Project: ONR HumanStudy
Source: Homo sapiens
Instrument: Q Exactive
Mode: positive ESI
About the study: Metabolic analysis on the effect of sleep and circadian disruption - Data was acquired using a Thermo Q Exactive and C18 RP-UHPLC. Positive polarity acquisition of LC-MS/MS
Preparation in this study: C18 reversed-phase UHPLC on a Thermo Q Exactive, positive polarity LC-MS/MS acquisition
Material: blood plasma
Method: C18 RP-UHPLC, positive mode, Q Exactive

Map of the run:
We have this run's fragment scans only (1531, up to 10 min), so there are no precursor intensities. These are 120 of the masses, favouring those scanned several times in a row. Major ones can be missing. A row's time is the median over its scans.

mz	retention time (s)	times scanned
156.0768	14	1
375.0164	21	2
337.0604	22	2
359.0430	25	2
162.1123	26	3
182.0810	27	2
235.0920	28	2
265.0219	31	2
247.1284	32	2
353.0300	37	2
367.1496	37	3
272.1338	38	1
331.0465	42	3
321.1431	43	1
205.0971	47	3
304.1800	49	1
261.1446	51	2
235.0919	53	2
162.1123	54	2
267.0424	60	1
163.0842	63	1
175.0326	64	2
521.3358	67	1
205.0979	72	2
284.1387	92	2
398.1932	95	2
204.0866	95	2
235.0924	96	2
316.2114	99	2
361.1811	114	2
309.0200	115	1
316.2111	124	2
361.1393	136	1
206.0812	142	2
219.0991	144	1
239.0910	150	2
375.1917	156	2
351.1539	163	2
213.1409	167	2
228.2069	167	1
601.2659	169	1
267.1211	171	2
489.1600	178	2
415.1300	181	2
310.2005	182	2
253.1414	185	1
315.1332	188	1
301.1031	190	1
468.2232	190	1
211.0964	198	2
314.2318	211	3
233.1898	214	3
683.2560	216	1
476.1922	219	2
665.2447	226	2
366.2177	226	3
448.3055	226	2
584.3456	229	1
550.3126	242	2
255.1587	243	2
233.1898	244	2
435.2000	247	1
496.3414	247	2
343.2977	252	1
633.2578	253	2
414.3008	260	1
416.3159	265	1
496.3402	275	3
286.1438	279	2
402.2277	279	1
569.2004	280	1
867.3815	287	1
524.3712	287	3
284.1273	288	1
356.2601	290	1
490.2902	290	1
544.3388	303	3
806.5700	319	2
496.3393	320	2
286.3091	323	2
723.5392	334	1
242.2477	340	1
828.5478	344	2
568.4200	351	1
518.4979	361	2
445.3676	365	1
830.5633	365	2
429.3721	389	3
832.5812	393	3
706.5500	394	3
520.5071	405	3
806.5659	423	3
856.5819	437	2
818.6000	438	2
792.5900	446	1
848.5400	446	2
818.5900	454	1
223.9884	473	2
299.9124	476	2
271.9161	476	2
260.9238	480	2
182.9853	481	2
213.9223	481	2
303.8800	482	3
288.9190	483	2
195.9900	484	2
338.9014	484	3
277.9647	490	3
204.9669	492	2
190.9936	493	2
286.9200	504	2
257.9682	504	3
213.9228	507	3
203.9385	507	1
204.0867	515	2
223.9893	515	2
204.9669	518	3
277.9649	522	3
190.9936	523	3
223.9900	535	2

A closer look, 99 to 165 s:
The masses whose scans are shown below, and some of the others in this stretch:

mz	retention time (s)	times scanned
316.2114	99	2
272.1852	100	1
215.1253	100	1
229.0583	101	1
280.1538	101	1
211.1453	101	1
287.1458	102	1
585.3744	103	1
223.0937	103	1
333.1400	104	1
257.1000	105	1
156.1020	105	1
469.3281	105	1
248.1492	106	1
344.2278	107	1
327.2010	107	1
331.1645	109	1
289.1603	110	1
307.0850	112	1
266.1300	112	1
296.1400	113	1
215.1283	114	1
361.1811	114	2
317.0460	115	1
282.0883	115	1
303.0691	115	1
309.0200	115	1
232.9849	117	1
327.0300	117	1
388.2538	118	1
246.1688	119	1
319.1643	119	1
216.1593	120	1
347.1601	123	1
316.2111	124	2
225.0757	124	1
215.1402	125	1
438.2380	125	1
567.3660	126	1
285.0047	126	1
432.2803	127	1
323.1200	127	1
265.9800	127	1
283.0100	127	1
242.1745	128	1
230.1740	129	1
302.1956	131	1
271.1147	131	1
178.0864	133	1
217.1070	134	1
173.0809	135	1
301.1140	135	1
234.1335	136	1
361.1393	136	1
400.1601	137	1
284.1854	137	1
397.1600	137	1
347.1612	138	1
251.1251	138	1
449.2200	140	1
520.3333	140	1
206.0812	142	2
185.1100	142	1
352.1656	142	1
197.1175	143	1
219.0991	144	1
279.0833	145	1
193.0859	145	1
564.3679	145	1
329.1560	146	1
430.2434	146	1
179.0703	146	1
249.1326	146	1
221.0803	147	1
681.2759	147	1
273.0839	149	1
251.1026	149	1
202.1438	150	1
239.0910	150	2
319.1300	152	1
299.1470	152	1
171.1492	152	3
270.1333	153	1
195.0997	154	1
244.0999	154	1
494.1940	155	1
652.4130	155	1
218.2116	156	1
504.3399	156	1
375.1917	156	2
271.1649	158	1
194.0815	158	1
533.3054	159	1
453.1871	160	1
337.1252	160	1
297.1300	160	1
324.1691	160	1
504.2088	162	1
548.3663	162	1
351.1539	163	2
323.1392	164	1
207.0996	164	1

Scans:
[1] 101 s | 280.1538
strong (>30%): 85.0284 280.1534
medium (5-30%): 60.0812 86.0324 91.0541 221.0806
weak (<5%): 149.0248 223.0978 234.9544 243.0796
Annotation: C15H22NO4, [M]+: Phenylacetyl-carnitine or an isomer (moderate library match). C[N+](C)(C)CC(CC(=O)O)OC(=O)Cc1ccccc1.
Peak assignments:
  60.0812 C3H10N+
  85.0284 C4H5O2+
  91.0541 C7H7+
  221.0806 C12H13O4+ (loss of C3H9N)
  280.1534 precursor

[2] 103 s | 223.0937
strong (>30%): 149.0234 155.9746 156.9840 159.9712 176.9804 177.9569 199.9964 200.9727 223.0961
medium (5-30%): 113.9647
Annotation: Ion formula probably C10H16NaO4+. This spectrum alone may not be enough to confirm it. Much of the strong signal is not assigned to this ion.

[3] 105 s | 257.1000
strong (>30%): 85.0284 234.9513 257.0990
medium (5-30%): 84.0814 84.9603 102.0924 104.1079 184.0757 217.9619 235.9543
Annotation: Low-mass fragments fit 104.1079 C5H14NO+, 85.0284 C4H5O2+, 84.0814 C5H10N+. No formula scored well. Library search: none.

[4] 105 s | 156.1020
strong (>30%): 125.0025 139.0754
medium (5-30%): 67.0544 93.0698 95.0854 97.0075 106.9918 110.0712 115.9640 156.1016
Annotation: The ion is C8H14NO2+. (p = 0.98).
Peak assignments:
  67.0544 C5H7+ (loss of C3H7NO2)
  93.0698 C7H9+ (loss of CH5NO2)
  95.0854 C7H11+ (loss of CH3NO2)
  139.0754 C8H11O2+ (loss of NH3)
  156.1016 precursor

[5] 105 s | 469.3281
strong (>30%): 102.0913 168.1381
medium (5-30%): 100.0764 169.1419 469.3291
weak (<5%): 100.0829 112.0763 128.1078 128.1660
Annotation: Low-mass fragments fit 100.0764 C5H10NO+. Candidate ion formulas, none certain: C25H45N2O6+ 0.21. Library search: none.

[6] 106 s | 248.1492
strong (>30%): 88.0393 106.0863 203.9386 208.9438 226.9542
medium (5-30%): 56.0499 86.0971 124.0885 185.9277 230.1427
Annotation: Precursor loses C6H10O5 to 86.0971. Low-mass fragments fit 106.0863 C4H12NO2+, 88.0393 C3H6NO2+, 86.0971 C5H12N+, 56.0499 C3H6N+. No formula scored well. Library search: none.

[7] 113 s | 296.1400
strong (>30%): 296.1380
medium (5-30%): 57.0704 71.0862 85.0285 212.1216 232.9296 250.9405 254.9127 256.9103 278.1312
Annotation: Low-mass fragments fit 85.0285 C4H5O2+, 71.0862 C5H11+, 57.0704 C4H9+. No formula scored well. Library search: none.

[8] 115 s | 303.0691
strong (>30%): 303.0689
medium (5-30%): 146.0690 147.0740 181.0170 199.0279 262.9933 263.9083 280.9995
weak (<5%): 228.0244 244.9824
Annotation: No formula scored well. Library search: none.

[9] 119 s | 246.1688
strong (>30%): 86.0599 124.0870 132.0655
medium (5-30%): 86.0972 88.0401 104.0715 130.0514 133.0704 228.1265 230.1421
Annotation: Ion formula probably C12H24NO4+. A better scan would help confirm this. (p = 0.73)

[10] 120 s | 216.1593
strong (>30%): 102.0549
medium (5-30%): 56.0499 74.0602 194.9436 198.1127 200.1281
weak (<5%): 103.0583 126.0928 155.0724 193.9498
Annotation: Likely formula C11H21NO3 ([M+H]+, ion C11H22NO3+). (p = 0.82). Class: Carboxylic acids and derivatives.
Structure candidates for C11H21NO3 [M+H]+, most likely first:
  CCC=CCCCNC(C(=O)O)C(C)O (0.21)
  something else (0.79)
Peak assignments:
  56.0499 C3H6N+
  74.0602 C3H8NO+
  102.0549 C4H8NO2+
  200.1281 C10H18NO3+ (loss of CH4)

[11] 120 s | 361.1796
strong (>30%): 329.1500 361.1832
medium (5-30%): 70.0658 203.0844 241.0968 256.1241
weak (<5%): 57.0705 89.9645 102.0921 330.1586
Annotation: Low-mass fragments fit 102.0921 C5H12NO+, 70.0658 C4H8N+, 57.0705 C4H9+. No formula scored well. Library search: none.

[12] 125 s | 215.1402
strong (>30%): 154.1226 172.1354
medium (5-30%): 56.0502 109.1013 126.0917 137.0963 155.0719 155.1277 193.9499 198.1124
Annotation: [M+H]+ of C10H18N2O3, probably Dethiobiotin, CC1NC(=O)NC1CCCCCC(=O)O. (p = 0.75).
Structure candidates for C10H18N2O3 [M+H]+, most likely first:
  Dethiobiotin, CC1NC(=O)NC1CCCCCC(=O)O (0.75)
  something else (0.25)
Peak assignments:
  56.0502 C3H6N+
  109.1013 C8H13+
  126.0917 C7H12NO+ (loss of C3H7NO2)
  137.0963 C9H13O+ (loss of CH6N2O2)
  154.1226 C9H16NO+ (loss of CH3NO2)
  198.1124 C10H16NO3+ (loss of NH3)

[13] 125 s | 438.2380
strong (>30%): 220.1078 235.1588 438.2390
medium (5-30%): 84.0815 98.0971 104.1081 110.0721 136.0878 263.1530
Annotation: Precursor loses C8H13NO5 to 235.1588. Low-mass fragments fit 98.0971 C6H12N+, 84.0815 C5H10N+. No formula scored well. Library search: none.

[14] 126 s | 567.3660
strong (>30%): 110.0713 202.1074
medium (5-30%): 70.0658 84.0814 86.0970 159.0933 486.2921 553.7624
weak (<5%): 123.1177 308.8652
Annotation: Low-mass fragments fit 86.0970 C5H12N+, 84.0814 C5H10N+, 70.0658 C4H8N+. No formula scored well. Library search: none.

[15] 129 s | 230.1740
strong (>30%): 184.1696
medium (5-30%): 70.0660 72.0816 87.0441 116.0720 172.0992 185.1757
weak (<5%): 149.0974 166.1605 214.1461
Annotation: Likely formula C12H23NO3 ([M+H]+, ion C12H24NO3+). (p = 0.92). Class: Carboxylic acids and derivatives. A better scan would help confirm this.
Peak assignments:
  70.0660 C4H8N+
  72.0816 C4H10N+
  87.0441 C4H7O2+
  184.1696 C11H22NO+ (loss of CH2O2)

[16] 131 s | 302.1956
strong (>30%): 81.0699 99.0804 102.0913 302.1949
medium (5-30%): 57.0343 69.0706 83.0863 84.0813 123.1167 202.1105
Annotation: Likely formula C15H27NO5 ([M+H]+, ion C15H28NO5+). (p = 0.80).
Peak assignments:
  57.0343 C3H5O+
  69.0706 C5H9+
  81.0699 C6H9+
  83.0863 C6H11+
  84.0813 C5H10N+
  99.0804 C6H11O+
  102.0913 C5H12NO+
  123.1167 C9H15+
  302.1949 precursor

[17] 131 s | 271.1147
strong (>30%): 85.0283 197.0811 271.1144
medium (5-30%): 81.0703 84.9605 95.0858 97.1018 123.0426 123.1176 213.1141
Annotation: Low-mass fragments fit 97.1018 C7H13+, 95.0858 C7H11+, 85.0283 C4H5O2+, 81.0703 C6H9+. No formula scored well. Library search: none.

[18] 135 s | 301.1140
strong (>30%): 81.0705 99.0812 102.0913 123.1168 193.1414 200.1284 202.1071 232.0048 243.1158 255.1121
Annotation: Low-mass fragments fit 123.1168 C9H15+, 99.0812 C6H11O+, 81.0705 C6H9+. No formula scored well. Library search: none.

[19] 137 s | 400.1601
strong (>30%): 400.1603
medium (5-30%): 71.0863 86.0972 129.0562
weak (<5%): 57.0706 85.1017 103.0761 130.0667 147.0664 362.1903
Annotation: Low-mass fragments fit 103.0761 C5H11O2+, 86.0972 C5H12N+, 85.1017 C6H13+, 71.0863 C5H11+, 57.0706 C4H9+. No formula scored well. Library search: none.

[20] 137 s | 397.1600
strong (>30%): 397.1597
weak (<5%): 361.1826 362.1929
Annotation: Ion formula probably C21H26NaO6+. Another ion of the same compound would help confirm this.

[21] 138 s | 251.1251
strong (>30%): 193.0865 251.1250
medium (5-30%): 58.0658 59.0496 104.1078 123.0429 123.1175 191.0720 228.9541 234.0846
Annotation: Ion formula probably C12H20NaO4+.

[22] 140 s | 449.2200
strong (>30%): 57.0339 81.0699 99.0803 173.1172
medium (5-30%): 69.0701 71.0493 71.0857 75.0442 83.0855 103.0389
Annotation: Low-mass fragments fit 103.0389 C4H7O3+, 83.0855 C6H11+, 81.0699 C6H9+, 75.0442 C3H7O2+, 71.0857 C5H11+, 71.0493 C4H7O+, 69.0701 C5H9+, 57.0339 C3H5O+. No formula scored well. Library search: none.

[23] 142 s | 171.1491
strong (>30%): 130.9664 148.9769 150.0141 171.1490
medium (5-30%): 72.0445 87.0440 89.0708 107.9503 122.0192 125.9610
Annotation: Ion formula probably C9H19N2O+. A better scan would help confirm this. Much of the strong signal is not assigned to this ion.

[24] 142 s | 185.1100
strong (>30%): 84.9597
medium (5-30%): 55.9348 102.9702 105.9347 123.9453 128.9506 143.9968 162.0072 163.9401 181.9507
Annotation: No formula scored well. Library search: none.

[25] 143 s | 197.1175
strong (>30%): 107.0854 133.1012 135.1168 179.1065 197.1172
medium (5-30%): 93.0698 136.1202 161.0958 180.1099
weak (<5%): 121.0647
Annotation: Putatively Loliolide (C11H16O3, [M+H]+): CC1(C)CC(O)CC2(C)OC(=O)C=C12. Compound class: Organoheterocyclic compounds / Benzofurans.
Peak assignments:
  93.0698 C7H9+
  107.0854 C8H11+ (loss of C3H6O3)
  121.0647 C8H9O+ (loss of C3H8O2)
  133.1012 C10H13+ (loss of CH2O2 + H2O)
  135.1168 C10H15+ (loss of CH2O3)
  161.0958 C11H13O+ (loss of 2 H2O)
  179.1065 C11H15O2+ (loss of H2O)
  197.1172 precursor

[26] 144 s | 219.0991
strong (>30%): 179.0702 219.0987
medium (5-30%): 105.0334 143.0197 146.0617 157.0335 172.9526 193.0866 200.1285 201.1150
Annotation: Comes out with scan 25, and the two masses fit one molecule, C11H16O3, as [M+H]+ there and [M+Na]+ here. The ion is then C11H16NaO3+.

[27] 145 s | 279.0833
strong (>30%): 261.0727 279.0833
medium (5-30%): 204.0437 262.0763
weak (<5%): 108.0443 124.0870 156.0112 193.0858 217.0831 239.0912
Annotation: Ion formula probably C12H16NaO6+. (p = 0.77).
Peak assignments:
  239.0912 C12H15O5+ (loss of HNaO)
  261.0727 C12H14NaO5+ (loss of H2O)
  279.0833 precursor

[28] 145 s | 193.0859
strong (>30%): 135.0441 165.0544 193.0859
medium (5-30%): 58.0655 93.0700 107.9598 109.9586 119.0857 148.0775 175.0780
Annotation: The ion is C11H13O3+. May be an in-source fragment.

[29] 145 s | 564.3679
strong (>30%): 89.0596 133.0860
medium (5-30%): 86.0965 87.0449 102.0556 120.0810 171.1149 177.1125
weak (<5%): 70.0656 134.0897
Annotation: Low-mass fragments fit 133.0860 C6H13O3+, 120.0810 C8H10N+, 102.0556 C4H8NO2+, 89.0596 C4H9O2+, 87.0449 C4H7O2+, 86.0965 C5H12N+. No formula scored well. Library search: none.

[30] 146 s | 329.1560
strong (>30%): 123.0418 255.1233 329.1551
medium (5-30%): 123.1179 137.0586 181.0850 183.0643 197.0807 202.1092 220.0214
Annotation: No formula scored well. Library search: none.

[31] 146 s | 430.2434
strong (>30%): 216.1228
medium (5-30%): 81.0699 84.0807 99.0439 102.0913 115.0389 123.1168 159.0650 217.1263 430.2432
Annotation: [M+H]+ of C21H35NO8, probably COC(=O)CCC(=O)OCCN1C(C)(C)CC(OC(=O)CCC(=O)OC)CC1(C)C. (p = 0.78). Class: Carboxylic acids and derivatives.
Structure candidates for C21H35NO8 [M+H]+, most likely first:
  COC(=O)CCC(=O)OCCN1C(C)(C)CC(OC(=O)CCC(=O)OC)CC1(C)C (0.78)
  something else (0.22)
Peak assignments:
  81.0699 C6H9+
  84.0807 C5H10N+ tetrahydropyridinium (piperidine type)
  99.0439 C5H7O2+
  102.0913 C5H12NO+
  115.0389 C5H7O3+
  123.1168 C9H15+
  159.0650 C7H11O4+
  216.1228 C10H18NO4+
  430.2432 precursor

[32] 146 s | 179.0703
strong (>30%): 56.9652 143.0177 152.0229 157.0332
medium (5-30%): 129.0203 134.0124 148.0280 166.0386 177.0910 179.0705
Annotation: Ion formula probably C10H11O3+. May be an in-source fragment. Much of the strong signal is not assigned to this ion.

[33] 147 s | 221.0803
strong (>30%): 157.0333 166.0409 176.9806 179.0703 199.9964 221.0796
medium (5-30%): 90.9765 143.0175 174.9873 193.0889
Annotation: The ion is C12H13O4+. Another ion of the same compound would help confirm this. Much of the strong signal is not assigned to this ion.

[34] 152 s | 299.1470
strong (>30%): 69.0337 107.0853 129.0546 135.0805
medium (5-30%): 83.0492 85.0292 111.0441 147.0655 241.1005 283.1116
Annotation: Low-mass fragments fit 111.0441 C6H7O2+, 107.0853 C8H11+, 85.0292 C4H5O2+, 69.0337 C4H5O+. Candidate ion formulas, none certain: C15H23O6+ 0.20. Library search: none.

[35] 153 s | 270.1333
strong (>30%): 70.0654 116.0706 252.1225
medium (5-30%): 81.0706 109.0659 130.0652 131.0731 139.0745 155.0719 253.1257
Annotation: Likely formula C13H19NO5 ([M+H]+, ion C13H20NO5+). (p = 0.97). Class: Carboxylic acids and derivatives.
Structure candidates for C13H19NO5 [M+H]+, most likely first:
  O=C(O)C1CCCCC1C(=O)N1CCCC1C(=O)O (in silico) (0.18)
  something else (0.82)
Peak assignments:
  70.0654 C4H8N+
  81.0706 C6H9+
  116.0706 C5H10NO2+
  130.0652 C9H8N+
  131.0731 C9H9N+•
  139.0745 C8H11O2+
  252.1225 C13H18NO4+ (loss of H2O)

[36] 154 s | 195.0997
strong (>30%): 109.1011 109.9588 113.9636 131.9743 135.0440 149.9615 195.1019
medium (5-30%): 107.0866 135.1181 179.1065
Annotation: Low-mass fragments fit 109.1011 C8H13+. No formula scored well. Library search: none.

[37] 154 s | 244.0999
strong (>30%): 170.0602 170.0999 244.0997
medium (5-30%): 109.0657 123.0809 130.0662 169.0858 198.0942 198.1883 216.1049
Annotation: Precursor loses CO to 216.1049, CH2O2 to 198.0942, C2H2O3 to 170.0999. Low-mass fragments fit 123.0809 C8H11O+. No formula scored well. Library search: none.

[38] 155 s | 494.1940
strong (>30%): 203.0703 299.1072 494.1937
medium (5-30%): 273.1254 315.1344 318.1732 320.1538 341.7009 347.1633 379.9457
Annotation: Candidate ion formulas, none certain: C24H33NO8P+ 0.21. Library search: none.

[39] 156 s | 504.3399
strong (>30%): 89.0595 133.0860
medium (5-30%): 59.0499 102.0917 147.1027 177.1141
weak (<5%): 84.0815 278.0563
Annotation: [M+NH4]+ of C22H46O11; best candidate, uncertain: CCOCCOCCOCCOCCOCCOCCOCCOCCOCCOCCO. (p = 0.61). Class: Organooxygen compounds.
Structure candidates for C22H46O11 [M+NH4]+, most likely first:
  CCOCCOCCOCCOCCOCCOCCOCCOCCOCCOCCO (0.61)
  OCCOCCOCCOCCOCCCCOCCOCCOCCOCCOCCO (0.03)
  something else (0.36)
Peak assignments:
  59.0499 C3H7O+
  89.0595 C4H9O2+
  133.0860 C6H13O3+
  177.1141 C11H15NO+•

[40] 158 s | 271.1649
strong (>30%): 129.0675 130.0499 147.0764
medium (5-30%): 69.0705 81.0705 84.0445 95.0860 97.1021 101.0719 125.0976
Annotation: Likely formula C13H22N2O4 ([M+H]+, ion C13H23N2O4+). (p = 0.90). Class: Carboxylic acids and derivatives.
Peak assignments:
  69.0705 C5H9+
  81.0705 C6H9+
  84.0445 C4H6NO+
  95.0860 C7H11+
  97.1021 C7H13+
  101.0719 C4H9N2O+
  130.0499 C5H8NO3+
  147.0764 C5H11N2O3+

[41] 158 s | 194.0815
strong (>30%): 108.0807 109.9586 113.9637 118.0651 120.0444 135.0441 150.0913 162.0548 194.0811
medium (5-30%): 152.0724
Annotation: [M+H]+ of C10H11NO3, probably methyl 4-acetamidobenzoate, COC(=O)c1ccc(NC(C)=O)cc1. (p = 0.76).
Structure candidates for C10H11NO3 [M+H]+, most likely first:
  methyl 4-acetamidobenzoate, COC(=O)c1ccc(NC(C)=O)cc1 (0.76)
  something else (0.24)
Peak assignments:
  108.0807 C7H10N+ (loss of C3H2O3)
  118.0651 C8H8N+ (loss of C2H4O3)
  120.0444 C7H6NO+ (loss of C3H6O2)
  135.0441 C8H7O2+ (loss of C2H5NO)
  150.0913 C9H12NO+ (loss of CO2)
  162.0548 C9H8NO2+ (loss of CH4O)
  194.0811 precursor

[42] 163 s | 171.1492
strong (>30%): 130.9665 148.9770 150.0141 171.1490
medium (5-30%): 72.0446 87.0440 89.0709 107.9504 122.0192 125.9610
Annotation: Ion formula probably C9H19N2O+. A better scan would help confirm this. Much of the strong signal is not assigned to this ion.

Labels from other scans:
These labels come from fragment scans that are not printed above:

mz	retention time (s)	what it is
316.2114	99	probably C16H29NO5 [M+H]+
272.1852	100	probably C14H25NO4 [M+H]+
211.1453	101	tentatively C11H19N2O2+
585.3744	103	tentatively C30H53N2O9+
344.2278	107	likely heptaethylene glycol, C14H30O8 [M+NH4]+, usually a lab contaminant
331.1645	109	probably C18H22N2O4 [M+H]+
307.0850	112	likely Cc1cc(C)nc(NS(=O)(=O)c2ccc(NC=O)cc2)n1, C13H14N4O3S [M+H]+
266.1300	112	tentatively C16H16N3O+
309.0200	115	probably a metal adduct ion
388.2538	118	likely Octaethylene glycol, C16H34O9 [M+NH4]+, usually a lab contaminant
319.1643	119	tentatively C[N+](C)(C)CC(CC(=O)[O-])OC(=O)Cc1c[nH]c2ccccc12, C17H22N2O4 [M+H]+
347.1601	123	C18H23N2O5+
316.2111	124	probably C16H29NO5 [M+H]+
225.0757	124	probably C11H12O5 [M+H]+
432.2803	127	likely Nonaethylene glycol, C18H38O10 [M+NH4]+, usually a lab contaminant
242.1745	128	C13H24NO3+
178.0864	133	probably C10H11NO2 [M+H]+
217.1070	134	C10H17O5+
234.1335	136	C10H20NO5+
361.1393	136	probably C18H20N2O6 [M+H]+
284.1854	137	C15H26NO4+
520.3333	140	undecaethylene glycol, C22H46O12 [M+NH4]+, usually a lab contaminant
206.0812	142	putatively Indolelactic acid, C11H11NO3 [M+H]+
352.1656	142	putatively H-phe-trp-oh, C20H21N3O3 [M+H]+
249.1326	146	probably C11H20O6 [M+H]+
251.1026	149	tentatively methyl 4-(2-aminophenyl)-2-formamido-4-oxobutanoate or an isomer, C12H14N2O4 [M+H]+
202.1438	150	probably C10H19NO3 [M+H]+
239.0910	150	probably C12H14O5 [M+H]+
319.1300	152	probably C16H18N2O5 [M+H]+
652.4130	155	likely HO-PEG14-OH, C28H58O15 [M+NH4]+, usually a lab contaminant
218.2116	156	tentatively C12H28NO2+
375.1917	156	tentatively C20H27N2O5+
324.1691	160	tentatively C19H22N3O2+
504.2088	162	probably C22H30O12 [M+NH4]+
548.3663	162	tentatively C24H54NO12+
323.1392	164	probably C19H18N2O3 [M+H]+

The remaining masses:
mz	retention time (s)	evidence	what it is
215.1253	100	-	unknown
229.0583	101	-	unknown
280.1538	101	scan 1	tentatively Phenylacetyl-carnitine or an isomer, C15H22NO4 [M]+
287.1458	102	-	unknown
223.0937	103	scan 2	tentatively C10H16NaO4+ (the spectrum may be mixed)
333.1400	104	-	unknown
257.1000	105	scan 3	unknown
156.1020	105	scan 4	C8H14NO2+
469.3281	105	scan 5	unknown
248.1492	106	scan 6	unknown
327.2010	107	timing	probably [M+H]+ of the molecule that gives 344.2278 (likely heptaethylene glycol), usually a lab contaminant
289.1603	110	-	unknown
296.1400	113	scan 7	unknown
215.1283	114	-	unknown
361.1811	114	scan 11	unknown
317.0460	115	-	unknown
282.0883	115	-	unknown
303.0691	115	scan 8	unknown
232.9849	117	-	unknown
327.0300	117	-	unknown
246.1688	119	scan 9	tentatively C12H24NO4+
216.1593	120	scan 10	probably C11H21NO3 [M+H]+
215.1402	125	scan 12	likely Dethiobiotin, C10H18N2O3 [M+H]+
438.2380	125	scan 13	unknown
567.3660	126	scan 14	unknown
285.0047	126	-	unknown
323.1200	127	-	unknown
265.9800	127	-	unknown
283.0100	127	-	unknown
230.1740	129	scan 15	probably C12H23NO3 [M+H]+
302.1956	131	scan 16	probably C15H27NO5 [M+H]+
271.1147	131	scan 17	unknown
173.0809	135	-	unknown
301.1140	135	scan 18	unknown
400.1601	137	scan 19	unknown
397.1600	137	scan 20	tentatively C21H26NaO6+
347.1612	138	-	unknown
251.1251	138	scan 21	tentatively C12H20NaO4+
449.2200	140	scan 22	unknown
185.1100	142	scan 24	unknown
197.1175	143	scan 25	putatively Loliolide, C11H16O3 [M+H]+
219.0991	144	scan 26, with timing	probably [M+Na]+ of the molecule that gives 197.1175 (putatively Loliolide)
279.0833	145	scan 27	tentatively C12H16NaO6+
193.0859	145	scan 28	probably C11H13O3+
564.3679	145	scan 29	unknown
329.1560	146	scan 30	unknown
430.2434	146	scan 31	likely COC(=O)CCC(=O)OCCN1C(C)(C)CC(OC(=O)CCC(=O)OC)CC1(C)C, C21H35NO8 [M+H]+, usually a lab contaminant
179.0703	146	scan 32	tentatively C10H11O3+ (the spectrum may be mixed)
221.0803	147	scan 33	probably C12H13O4+ (the spectrum may be mixed)
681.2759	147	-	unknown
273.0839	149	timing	probably [M+Na]+ of the molecule that gives 251.1026 (C12H14N2O4)
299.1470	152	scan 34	unknown
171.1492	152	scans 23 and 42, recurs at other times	tentatively C9H19N2O+ (the spectrum may be mixed) (perhaps background, or a peak's tail)
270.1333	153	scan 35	probably C13H19NO5 [M+H]+
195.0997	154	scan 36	unknown
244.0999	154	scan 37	unknown
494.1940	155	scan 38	unknown
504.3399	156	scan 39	tentatively CCOCCOCCOCCOCCOCCOCCOCCOCCOCCOCCO, C22H46O11 [M+NH4]+, usually a lab contaminant
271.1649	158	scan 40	probably C13H22N2O4 [M+H]+
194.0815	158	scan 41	likely methyl 4-acetamidobenzoate, C10H11NO3 [M+H]+
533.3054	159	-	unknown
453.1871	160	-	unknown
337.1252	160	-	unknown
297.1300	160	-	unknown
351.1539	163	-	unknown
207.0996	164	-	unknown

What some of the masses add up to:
- At 107 s, 2 masses probably come from one molecule, likely heptaethylene glycol (C14H30O8), usually a lab contaminant: 344.2278 [M+NH4]+ and 327.2010 [M+H]+.
- At 143 s, 2 masses probably come from one molecule, putatively Loliolide (C11H16O3): 197.1175 [M+H]+ and 219.0991 [M+Na]+.
- At 149 s, 2 masses probably come from one molecule, tentatively methyl 4-(2-aminophenyl)-2-formamido-4-oxobutanoate or an isomer (C12H14N2O4): 251.1026 [M+H]+ and 273.0839 [M+Na]+.